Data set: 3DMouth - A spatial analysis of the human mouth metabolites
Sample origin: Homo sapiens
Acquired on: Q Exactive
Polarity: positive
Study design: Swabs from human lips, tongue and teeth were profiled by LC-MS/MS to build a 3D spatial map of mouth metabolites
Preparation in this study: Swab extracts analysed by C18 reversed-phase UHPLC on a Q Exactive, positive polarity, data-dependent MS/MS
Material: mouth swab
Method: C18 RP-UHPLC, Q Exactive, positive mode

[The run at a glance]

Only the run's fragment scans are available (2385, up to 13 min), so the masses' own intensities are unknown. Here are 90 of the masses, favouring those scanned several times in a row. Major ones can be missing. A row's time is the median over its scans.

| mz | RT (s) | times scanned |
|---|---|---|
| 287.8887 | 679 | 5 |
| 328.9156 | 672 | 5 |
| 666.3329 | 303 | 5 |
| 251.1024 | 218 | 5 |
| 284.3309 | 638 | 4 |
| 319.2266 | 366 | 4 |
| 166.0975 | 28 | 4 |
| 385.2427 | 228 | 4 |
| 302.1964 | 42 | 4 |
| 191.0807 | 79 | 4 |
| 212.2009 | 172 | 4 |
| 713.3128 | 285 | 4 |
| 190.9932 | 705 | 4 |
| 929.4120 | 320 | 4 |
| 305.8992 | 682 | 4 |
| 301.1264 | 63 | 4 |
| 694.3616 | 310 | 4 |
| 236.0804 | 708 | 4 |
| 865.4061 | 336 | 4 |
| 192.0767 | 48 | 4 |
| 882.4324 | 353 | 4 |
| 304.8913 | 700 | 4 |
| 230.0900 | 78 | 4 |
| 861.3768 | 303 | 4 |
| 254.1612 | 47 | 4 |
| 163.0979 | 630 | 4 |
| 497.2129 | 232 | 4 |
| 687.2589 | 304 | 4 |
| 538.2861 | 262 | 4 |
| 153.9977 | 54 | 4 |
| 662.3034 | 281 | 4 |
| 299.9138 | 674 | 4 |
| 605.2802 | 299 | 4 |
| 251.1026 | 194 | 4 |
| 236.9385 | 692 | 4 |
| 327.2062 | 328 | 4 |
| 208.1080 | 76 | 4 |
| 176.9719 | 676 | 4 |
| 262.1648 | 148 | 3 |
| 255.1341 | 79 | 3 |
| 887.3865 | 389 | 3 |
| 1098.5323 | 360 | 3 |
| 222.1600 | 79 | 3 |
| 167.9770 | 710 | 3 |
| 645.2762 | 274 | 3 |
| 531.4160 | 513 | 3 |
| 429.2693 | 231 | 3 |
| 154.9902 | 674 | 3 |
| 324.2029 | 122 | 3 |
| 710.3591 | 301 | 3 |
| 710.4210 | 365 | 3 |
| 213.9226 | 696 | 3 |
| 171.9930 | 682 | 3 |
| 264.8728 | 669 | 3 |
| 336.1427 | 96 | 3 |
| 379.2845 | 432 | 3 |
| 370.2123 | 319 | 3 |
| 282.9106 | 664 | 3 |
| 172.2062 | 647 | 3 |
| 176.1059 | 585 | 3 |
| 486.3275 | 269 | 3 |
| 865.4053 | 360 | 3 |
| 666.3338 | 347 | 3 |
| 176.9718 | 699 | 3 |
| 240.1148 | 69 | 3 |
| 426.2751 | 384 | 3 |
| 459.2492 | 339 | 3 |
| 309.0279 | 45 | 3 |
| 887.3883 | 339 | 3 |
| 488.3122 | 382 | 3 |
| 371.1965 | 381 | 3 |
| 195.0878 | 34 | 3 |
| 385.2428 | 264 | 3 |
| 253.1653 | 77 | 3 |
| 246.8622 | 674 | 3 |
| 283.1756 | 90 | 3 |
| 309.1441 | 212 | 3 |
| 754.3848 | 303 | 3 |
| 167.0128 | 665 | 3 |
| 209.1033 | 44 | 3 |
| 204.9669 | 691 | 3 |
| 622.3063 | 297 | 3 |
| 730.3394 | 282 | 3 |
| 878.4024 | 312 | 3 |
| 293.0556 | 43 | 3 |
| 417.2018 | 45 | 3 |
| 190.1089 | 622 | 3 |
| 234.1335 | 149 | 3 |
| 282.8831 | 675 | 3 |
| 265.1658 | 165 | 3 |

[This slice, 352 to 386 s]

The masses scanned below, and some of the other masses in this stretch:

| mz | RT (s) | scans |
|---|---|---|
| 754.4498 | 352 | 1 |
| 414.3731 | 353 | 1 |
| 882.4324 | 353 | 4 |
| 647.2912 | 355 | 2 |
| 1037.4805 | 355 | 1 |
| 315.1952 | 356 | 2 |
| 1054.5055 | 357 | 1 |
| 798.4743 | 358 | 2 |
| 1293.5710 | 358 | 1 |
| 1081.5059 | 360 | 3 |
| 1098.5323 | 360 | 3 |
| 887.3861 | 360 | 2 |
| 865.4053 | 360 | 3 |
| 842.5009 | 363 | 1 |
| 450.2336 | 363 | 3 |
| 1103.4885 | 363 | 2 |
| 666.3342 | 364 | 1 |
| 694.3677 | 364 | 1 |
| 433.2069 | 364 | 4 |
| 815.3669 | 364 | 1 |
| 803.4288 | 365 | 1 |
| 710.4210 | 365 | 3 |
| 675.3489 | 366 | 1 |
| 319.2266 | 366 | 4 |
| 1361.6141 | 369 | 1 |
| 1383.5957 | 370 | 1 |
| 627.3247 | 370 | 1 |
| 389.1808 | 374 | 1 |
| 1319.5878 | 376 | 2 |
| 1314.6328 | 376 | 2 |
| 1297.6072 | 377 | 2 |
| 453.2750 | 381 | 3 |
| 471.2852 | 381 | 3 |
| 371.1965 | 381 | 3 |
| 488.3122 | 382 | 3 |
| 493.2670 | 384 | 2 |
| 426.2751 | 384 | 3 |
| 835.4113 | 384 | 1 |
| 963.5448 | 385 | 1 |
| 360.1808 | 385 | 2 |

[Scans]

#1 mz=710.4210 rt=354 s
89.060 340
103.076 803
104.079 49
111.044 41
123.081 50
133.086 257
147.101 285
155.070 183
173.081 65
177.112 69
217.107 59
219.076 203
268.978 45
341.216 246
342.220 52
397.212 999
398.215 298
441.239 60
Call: Low-mass fragments fit 89.060 C4H9O2+. Often a marker: 89.060 (polyethylene glycol unit); isomers are possible. Candidate ion formulas, none certain: C34H65NO12P+, score 0.13.

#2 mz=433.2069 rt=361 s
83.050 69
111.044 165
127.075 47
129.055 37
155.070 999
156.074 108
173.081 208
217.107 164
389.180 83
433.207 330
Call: [M+H]+ of C20H32O10; best candidate, uncertain: 1,4,7,14,17,20-hexaoxacyclohexacosane-8,13,21,26-tetrone, O=C1CCCCC(=O)OCCOCCOC(=O)CCCCC(=O)OCCOCCO1. Class: Carboxylic acids and derivatives.
Structure candidates for C20H32O10 [M+H]+, most likely first:
  1,4,7,14,17,20-hexaoxacyclohexacosane-8,13,21,26-tetrone, O=C1CCCCC(=O)OCCOCCOC(=O)CCCCC(=O)OCCOCCO1 (0.67)
  not listed (0.33)
Annotated peaks:
  433.207 = C20H33O10+ (precursor)
  389.180 = C18H29O9+ (C2H4O lost)
  217.107 = C10H17O5+
  173.081 = C8H13O4+
  127.075 = C7H11O2+
  111.044 = C6H7O2+
  83.050 = C5H7O+

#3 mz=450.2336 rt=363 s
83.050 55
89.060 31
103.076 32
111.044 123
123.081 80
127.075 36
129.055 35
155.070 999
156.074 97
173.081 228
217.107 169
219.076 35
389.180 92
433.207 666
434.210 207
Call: [M+NH4]+ of C20H32O10, probably 1,4,7,14,17,20-hexaoxacyclohexacosane-8,13,21,26-tetrone, O=C1CCCCC(=O)OCCOCCOC(=O)CCCCC(=O)OCCOCCO1. Class: Carboxylic acids and derivatives.
Structure candidates for C20H32O10 [M+NH4]+, most likely first:
  1,4,7,14,17,20-hexaoxacyclohexacosane-8,13,21,26-tetrone, O=C1CCCCC(=O)OCCOCCOC(=O)CCCCC(=O)OCCOCCO1 (0.74)
  not listed (0.26)
Annotated peaks:
  433.207 = C20H33O10+ (NH3 lost)
  389.180 = C18H29O9+ (C2H7NO lost)
  217.107 = C10H17O5+
  173.081 = C8H13O4+
  123.081 = C8H11O+
  111.044 = C6H7O2+
  83.050 = C5H7O+

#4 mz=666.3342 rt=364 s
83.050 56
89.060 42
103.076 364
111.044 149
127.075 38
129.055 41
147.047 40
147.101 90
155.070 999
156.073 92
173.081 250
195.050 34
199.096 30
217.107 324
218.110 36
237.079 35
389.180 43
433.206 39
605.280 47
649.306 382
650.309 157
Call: Ion C30H52NO15+, likely [M+NH4]+ of C30H48O15; structure open. Class: Carboxylic acids and derivatives. A better scan would help confirm this.
Structure candidates for C30H48O15 [M+NH4]+, most likely first:
  O=C1CCCCC(=O)OCCOCCOC(=O)CCCCC(=O)OCCOCCOC(=O)CCCCC(=O)OCCOCCO1 (in silico) (0.17)
  not listed (0.83)
Annotated peaks:
  649.306 = C30H49O15+ (NH3 lost)
  605.280 = C28H45O14+ (C2H7NO lost)
  389.180 = C18H29O9+
  217.107 = C10H17O5+
  173.081 = C8H13O4+
  147.101 = C7H15O3+
  129.055 = C6H9O3+
  111.044 = C6H7O2+
  103.076 = C5H11O2+
  89.060 = C4H9O2+
  83.050 = C5H7O+

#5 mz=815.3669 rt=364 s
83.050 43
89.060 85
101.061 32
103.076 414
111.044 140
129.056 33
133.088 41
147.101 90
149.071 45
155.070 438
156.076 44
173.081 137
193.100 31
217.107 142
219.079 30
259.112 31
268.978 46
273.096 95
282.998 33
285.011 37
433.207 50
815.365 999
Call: Low-mass fragments fit 101.061 C5H9O2+, 89.060 C4H9O2+. Often a marker: 89.060 (polyethylene glycol unit); isomers are possible.

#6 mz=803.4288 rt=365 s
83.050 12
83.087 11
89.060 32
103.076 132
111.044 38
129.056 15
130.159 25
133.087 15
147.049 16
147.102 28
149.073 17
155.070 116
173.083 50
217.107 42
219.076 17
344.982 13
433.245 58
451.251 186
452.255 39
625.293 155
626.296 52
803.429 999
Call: Low-mass fragments fit 130.159 C8H20N+, 89.060 C4H9O2+, 83.087 C6H11+. Often a marker: 89.060 (polyethylene glycol unit); isomers are possible.

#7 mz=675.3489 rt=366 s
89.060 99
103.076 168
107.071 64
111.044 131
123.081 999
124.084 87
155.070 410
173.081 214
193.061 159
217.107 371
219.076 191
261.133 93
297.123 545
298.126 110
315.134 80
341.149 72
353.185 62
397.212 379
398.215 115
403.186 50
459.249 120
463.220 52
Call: Low-mass fragments fit 107.071 C4H11O3+, 89.060 C4H9O2+.

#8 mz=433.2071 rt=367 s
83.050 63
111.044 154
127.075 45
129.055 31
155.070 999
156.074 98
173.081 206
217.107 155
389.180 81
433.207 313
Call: [M+H]+ of C20H32O10; best candidate, uncertain: 1,4,7,14,17,20-hexaoxacyclohexacosane-8,13,21,26-tetrone, O=C1CCCCC(=O)OCCOCCOC(=O)CCCCC(=O)OCCOCCO1. Class: Carboxylic acids and derivatives.
Structure candidates for C20H32O10 [M+H]+, most likely first:
  1,4,7,14,17,20-hexaoxacyclohexacosane-8,13,21,26-tetrone, O=C1CCCCC(=O)OCCOCCOC(=O)CCCCC(=O)OCCOCCO1 (0.67)
  not listed (0.33)
Annotated peaks:
  433.207 = C20H33O10+ (precursor)
  389.180 = C18H29O9+ (C2H4O lost)
  217.107 = C10H17O5+
  173.081 = C8H13O4+
  127.075 = C7H11O2+
  111.044 = C6H7O2+
  83.050 = C5H7O+

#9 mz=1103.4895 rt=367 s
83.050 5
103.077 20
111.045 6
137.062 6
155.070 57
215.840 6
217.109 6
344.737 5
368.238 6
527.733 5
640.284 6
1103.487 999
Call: Tentative composition C52H79O25+. A better scan would help confirm this.
Structure candidates for C52H78O25 [M+H]+, most likely first:
  COCC1OC(OC2C(COCc3ccccc3)OC(C)C(OC)C2OC)C(OC)C(OC)C1OC1OC(CO)C(OC2OC(CO)C(OC3OC4COC(c5ccccc5)OC4C(O)C3O)C(O)C2O)C(OC)C1OC (0.11)
  not listed (0.89)
Annotated peaks:
  1103.487 = C52H79O25+ (precursor)
  217.109 = C10H17O5+
  111.045 = C6H7O2+
  103.077 = C5H11O2+
  83.050 = C5H7O+

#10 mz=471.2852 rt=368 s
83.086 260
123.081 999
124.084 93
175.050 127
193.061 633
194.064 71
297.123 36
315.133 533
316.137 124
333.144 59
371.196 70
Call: Tentative composition C27H39N2O5+.
Annotated peaks:
  371.196 = C21H27N2O4+
  333.144 = C17H21N2O5+
  315.133 = C17H19N2O4+
  193.061 = C9H9N2O3+
  175.050 = C9H7N2O2+
  123.081 = C8H11O+
  83.086 = C6H11+

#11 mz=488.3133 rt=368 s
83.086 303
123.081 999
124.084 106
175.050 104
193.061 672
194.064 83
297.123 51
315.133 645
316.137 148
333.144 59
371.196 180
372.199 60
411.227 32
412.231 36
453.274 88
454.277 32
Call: Ion C27H42N3O5+, likely [M+NH4]+ of C27H38N2O5; structure open.
Annotated peaks:
  453.274 = C27H37N2O4+ (H2O + NH3 lost)
  371.196 = C21H27N2O4+
  333.144 = C17H21N2O5+
  315.133 = C17H19N2O4+
  193.061 = C9H9N2O3+
  175.050 = C9H7N2O2+
  123.081 = C8H11O+
  83.086 = C6H11+

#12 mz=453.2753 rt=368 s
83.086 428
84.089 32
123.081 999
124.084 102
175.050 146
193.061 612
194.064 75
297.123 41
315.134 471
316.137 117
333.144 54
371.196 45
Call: Elutes with scan 11, and the two masses fit one molecule, C27H38N2O5, as [M+NH4]+ there and [M+H-H2O]+ here. So this ion is probably C27H37N2O4+.
Annotated peaks:
  371.196 = C21H27N2O4+ (C6H10 lost)
  315.134 = C17H19N2O4+
  297.123 = C17H17N2O3+
  193.061 = C9H9N2O3+
  175.050 = C9H7N2O2+
  123.081 = C8H11O+
  83.086 = C6H11+

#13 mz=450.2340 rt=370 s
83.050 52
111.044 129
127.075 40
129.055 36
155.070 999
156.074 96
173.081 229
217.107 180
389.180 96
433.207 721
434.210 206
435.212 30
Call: [M+NH4]+ of C20H32O10, probably 1,4,7,14,17,20-hexaoxacyclohexacosane-8,13,21,26-tetrone, O=C1CCCCC(=O)OCCOCCOC(=O)CCCCC(=O)OCCOCCO1. Class: Carboxylic acids and derivatives.
Structure candidates for C20H32O10 [M+NH4]+, most likely first:
  1,4,7,14,17,20-hexaoxacyclohexacosane-8,13,21,26-tetrone, O=C1CCCCC(=O)OCCOCCOC(=O)CCCCC(=O)OCCOCCO1 (0.74)
  not listed (0.26)
Annotated peaks:
  433.207 = C20H33O10+ (NH3 lost)
  389.180 = C18H29O9+ (C2H7NO lost)
  217.107 = C10H17O5+
  173.081 = C8H13O4+
  127.075 = C7H11O2+
  111.044 = C6H7O2+
  83.050 = C5H7O+

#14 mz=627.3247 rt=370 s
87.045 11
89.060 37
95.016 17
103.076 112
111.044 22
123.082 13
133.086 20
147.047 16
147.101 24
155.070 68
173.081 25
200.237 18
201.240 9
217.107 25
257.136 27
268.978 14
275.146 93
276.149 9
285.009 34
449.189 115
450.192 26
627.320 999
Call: Low-mass fragments fit 89.060 C4H9O2+, 87.045 C4H7O2+. Often a marker: 89.060 (polyethylene glycol unit); isomers are possible.

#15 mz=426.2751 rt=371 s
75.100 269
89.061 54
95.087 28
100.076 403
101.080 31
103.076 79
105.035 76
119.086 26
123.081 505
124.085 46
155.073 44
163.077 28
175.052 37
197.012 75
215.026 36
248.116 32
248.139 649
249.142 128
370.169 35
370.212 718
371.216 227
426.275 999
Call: Tentative composition C25H36N3O3+.
Annotated peaks:
  426.275 = C25H36N3O3+ (precursor)
  370.212 = C21H28N3O3+ (C4H8 lost)
  248.139 = C13H18N3O2+
  175.052 = C9H7N2O2+
  123.081 = C8H11O+
  105.035 = C7H5O+
  103.076 = C5H11O2+
  100.076 = C5H10NO+

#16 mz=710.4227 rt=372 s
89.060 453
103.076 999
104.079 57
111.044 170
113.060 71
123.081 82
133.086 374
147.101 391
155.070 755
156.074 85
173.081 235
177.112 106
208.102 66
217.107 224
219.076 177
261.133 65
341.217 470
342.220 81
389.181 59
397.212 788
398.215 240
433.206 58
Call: Low-mass fragments fit 89.060 C4H9O2+. Often a marker: 89.060 (polyethylene glycol unit); isomers are possible. Candidate ion formulas, none certain: C34H65NO12P+, score 0.21.

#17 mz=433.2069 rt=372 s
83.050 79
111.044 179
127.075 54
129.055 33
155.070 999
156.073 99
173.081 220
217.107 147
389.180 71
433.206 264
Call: [M+H]+ of C20H32O10; best candidate, uncertain: 1,4,7,14,17,20-hexaoxacyclohexacosane-8,13,21,26-tetrone, O=C1CCCCC(=O)OCCOCCOC(=O)CCCCC(=O)OCCOCCO1. Class: Carboxylic acids and derivatives.
Structure candidates for C20H32O10 [M+H]+, most likely first:
  1,4,7,14,17,20-hexaoxacyclohexacosane-8,13,21,26-tetrone, O=C1CCCCC(=O)OCCOCCOC(=O)CCCCC(=O)OCCOCCO1 (0.67)
  not listed (0.33)
Annotated peaks:
  433.206 = C20H33O10+ (precursor)
  389.180 = C18H29O9+ (C2H4O lost)
  217.107 = C10H17O5+
  173.081 = C8H13O4+
  127.075 = C7H11O2+
  111.044 = C6H7O2+
  83.050 = C5H7O+

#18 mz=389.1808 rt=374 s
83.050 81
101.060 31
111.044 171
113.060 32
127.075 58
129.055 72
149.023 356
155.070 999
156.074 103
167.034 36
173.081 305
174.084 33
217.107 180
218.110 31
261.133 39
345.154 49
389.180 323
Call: [M+H]+ of C18H28O9; best candidate, uncertain: 1,4,7,14,17-pentaoxacyclotricosane-8,13,18,23-tetrone, O=C1CCCCC(=O)OCCOC(=O)CCCCC(=O)OCCOCCO1.
Structure candidates for C18H28O9 [M+H]+, most likely first:
  1,4,7,14,17-pentaoxacyclotricosane-8,13,18,23-tetrone, O=C1CCCCC(=O)OCCOC(=O)CCCCC(=O)OCCOCCO1 (0.65)
  not listed (0.35)
Annotated peaks:
  389.180 = C18H29O9+ (precursor)
  345.154 = C16H25O8+ (C2H4O lost)
  217.107 = C10H17O5+
  173.081 = C8H13O4+
  149.023 = C8H5O3+
  129.055 = C6H9O3+
  127.075 = C7H11O2+
  111.044 = C6H7O2+
  83.050 = C5H7O+

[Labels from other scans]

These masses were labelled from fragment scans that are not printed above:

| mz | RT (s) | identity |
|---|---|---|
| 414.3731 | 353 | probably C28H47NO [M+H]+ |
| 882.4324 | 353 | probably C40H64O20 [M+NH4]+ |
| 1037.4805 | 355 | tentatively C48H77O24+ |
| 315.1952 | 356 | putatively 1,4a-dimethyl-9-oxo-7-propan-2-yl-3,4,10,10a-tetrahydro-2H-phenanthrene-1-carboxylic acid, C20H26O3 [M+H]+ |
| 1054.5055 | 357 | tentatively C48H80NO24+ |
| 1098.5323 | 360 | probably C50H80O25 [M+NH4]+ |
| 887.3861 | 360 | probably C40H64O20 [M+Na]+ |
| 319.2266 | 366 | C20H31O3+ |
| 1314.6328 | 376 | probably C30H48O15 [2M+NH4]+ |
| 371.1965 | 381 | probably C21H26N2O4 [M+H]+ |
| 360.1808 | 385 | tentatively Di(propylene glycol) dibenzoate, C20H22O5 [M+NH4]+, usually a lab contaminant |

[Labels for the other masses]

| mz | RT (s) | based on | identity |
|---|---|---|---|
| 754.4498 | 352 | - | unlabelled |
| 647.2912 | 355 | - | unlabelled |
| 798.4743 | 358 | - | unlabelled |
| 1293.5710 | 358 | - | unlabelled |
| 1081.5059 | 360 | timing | probably [M+H]+ of the molecule that gives 1098.5323 (C50H80O25) |
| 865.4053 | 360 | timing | probably [M+H]+ of the molecule that gives 887.3861 (C40H64O20) |
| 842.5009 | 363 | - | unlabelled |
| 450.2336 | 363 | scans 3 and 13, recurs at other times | likely 1,4,7,14,17,20-hexaoxacyclohexacosane-8,13,21,26-tetrone, C20H32O10 [M+NH4]+, usually a lab contaminant (perhaps background, or a peak's tail) |
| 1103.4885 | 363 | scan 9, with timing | tentatively C52H79O25+, though it may just be [M+Na]+ of the molecule that gives 1098.5323 (C50H80O25) |
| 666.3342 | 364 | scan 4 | probably C30H48O15 [M+NH4]+ |
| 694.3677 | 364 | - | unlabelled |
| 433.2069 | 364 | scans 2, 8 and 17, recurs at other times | tentatively 1,4,7,14,17,20-hexaoxacyclohexacosane-8,13,21,26-tetrone, C20H32O10 [M+H]+, usually a lab contaminant (perhaps background, or a peak's tail) |
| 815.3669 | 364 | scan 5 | unlabelled |
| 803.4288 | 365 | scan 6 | unlabelled |
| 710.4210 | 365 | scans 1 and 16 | unlabelled |
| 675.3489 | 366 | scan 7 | unlabelled |
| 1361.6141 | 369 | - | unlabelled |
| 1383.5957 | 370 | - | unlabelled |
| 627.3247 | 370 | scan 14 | unlabelled |
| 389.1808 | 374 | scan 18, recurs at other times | tentatively 1,4,7,14,17-pentaoxacyclotricosane-8,13,18,23-tetrone, C18H28O9 [M+H]+, usually a lab contaminant (perhaps background, or a peak's tail) |
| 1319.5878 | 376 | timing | probably [2M+Na]+ of the molecule that gives 1314.6328 (C30H48O15) |
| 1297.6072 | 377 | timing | probably [2M+H]+ of the molecule that gives 1314.6328 (C30H48O15) |
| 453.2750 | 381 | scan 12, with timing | probably [M+H-H2O]+ of the molecule that gives 488.3122 (C27H38N2O5) |
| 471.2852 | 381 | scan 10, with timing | probably [M+H]+ of the molecule that gives 488.3122 (C27H38N2O5) |
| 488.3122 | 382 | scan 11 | probably C27H38N2O5 [M+NH4]+ |
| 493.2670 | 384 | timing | probably [M+Na]+ of the molecule that gives 488.3122 (C27H38N2O5) |
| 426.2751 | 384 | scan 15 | tentatively C25H36N3O3+ |
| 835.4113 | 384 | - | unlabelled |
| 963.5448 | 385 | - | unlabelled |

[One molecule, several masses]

- At 360 s, 2 masses probably come from one molecule, C50H80O25: 1098.5323 [M+NH4]+ and 1081.5059 [M+H]+.
- At 360 s, 2 masses probably come from one molecule, C40H64O20: 887.3861 [M+Na]+ and 865.4053 [M+H]+.
- At 376 s, 3 masses probably come from one molecule, C30H48O15: 1314.6328 [2M+NH4]+, 1297.6072 [2M+H]+ and 1319.5878 [2M+Na]+.
- At 382 s, 4 masses probably come from one molecule, C27H38N2O5: 488.3122 [M+NH4]+, 471.2852 [M+H]+, 493.2670 [M+Na]+ and 453.2750 [M+H-H2O]+.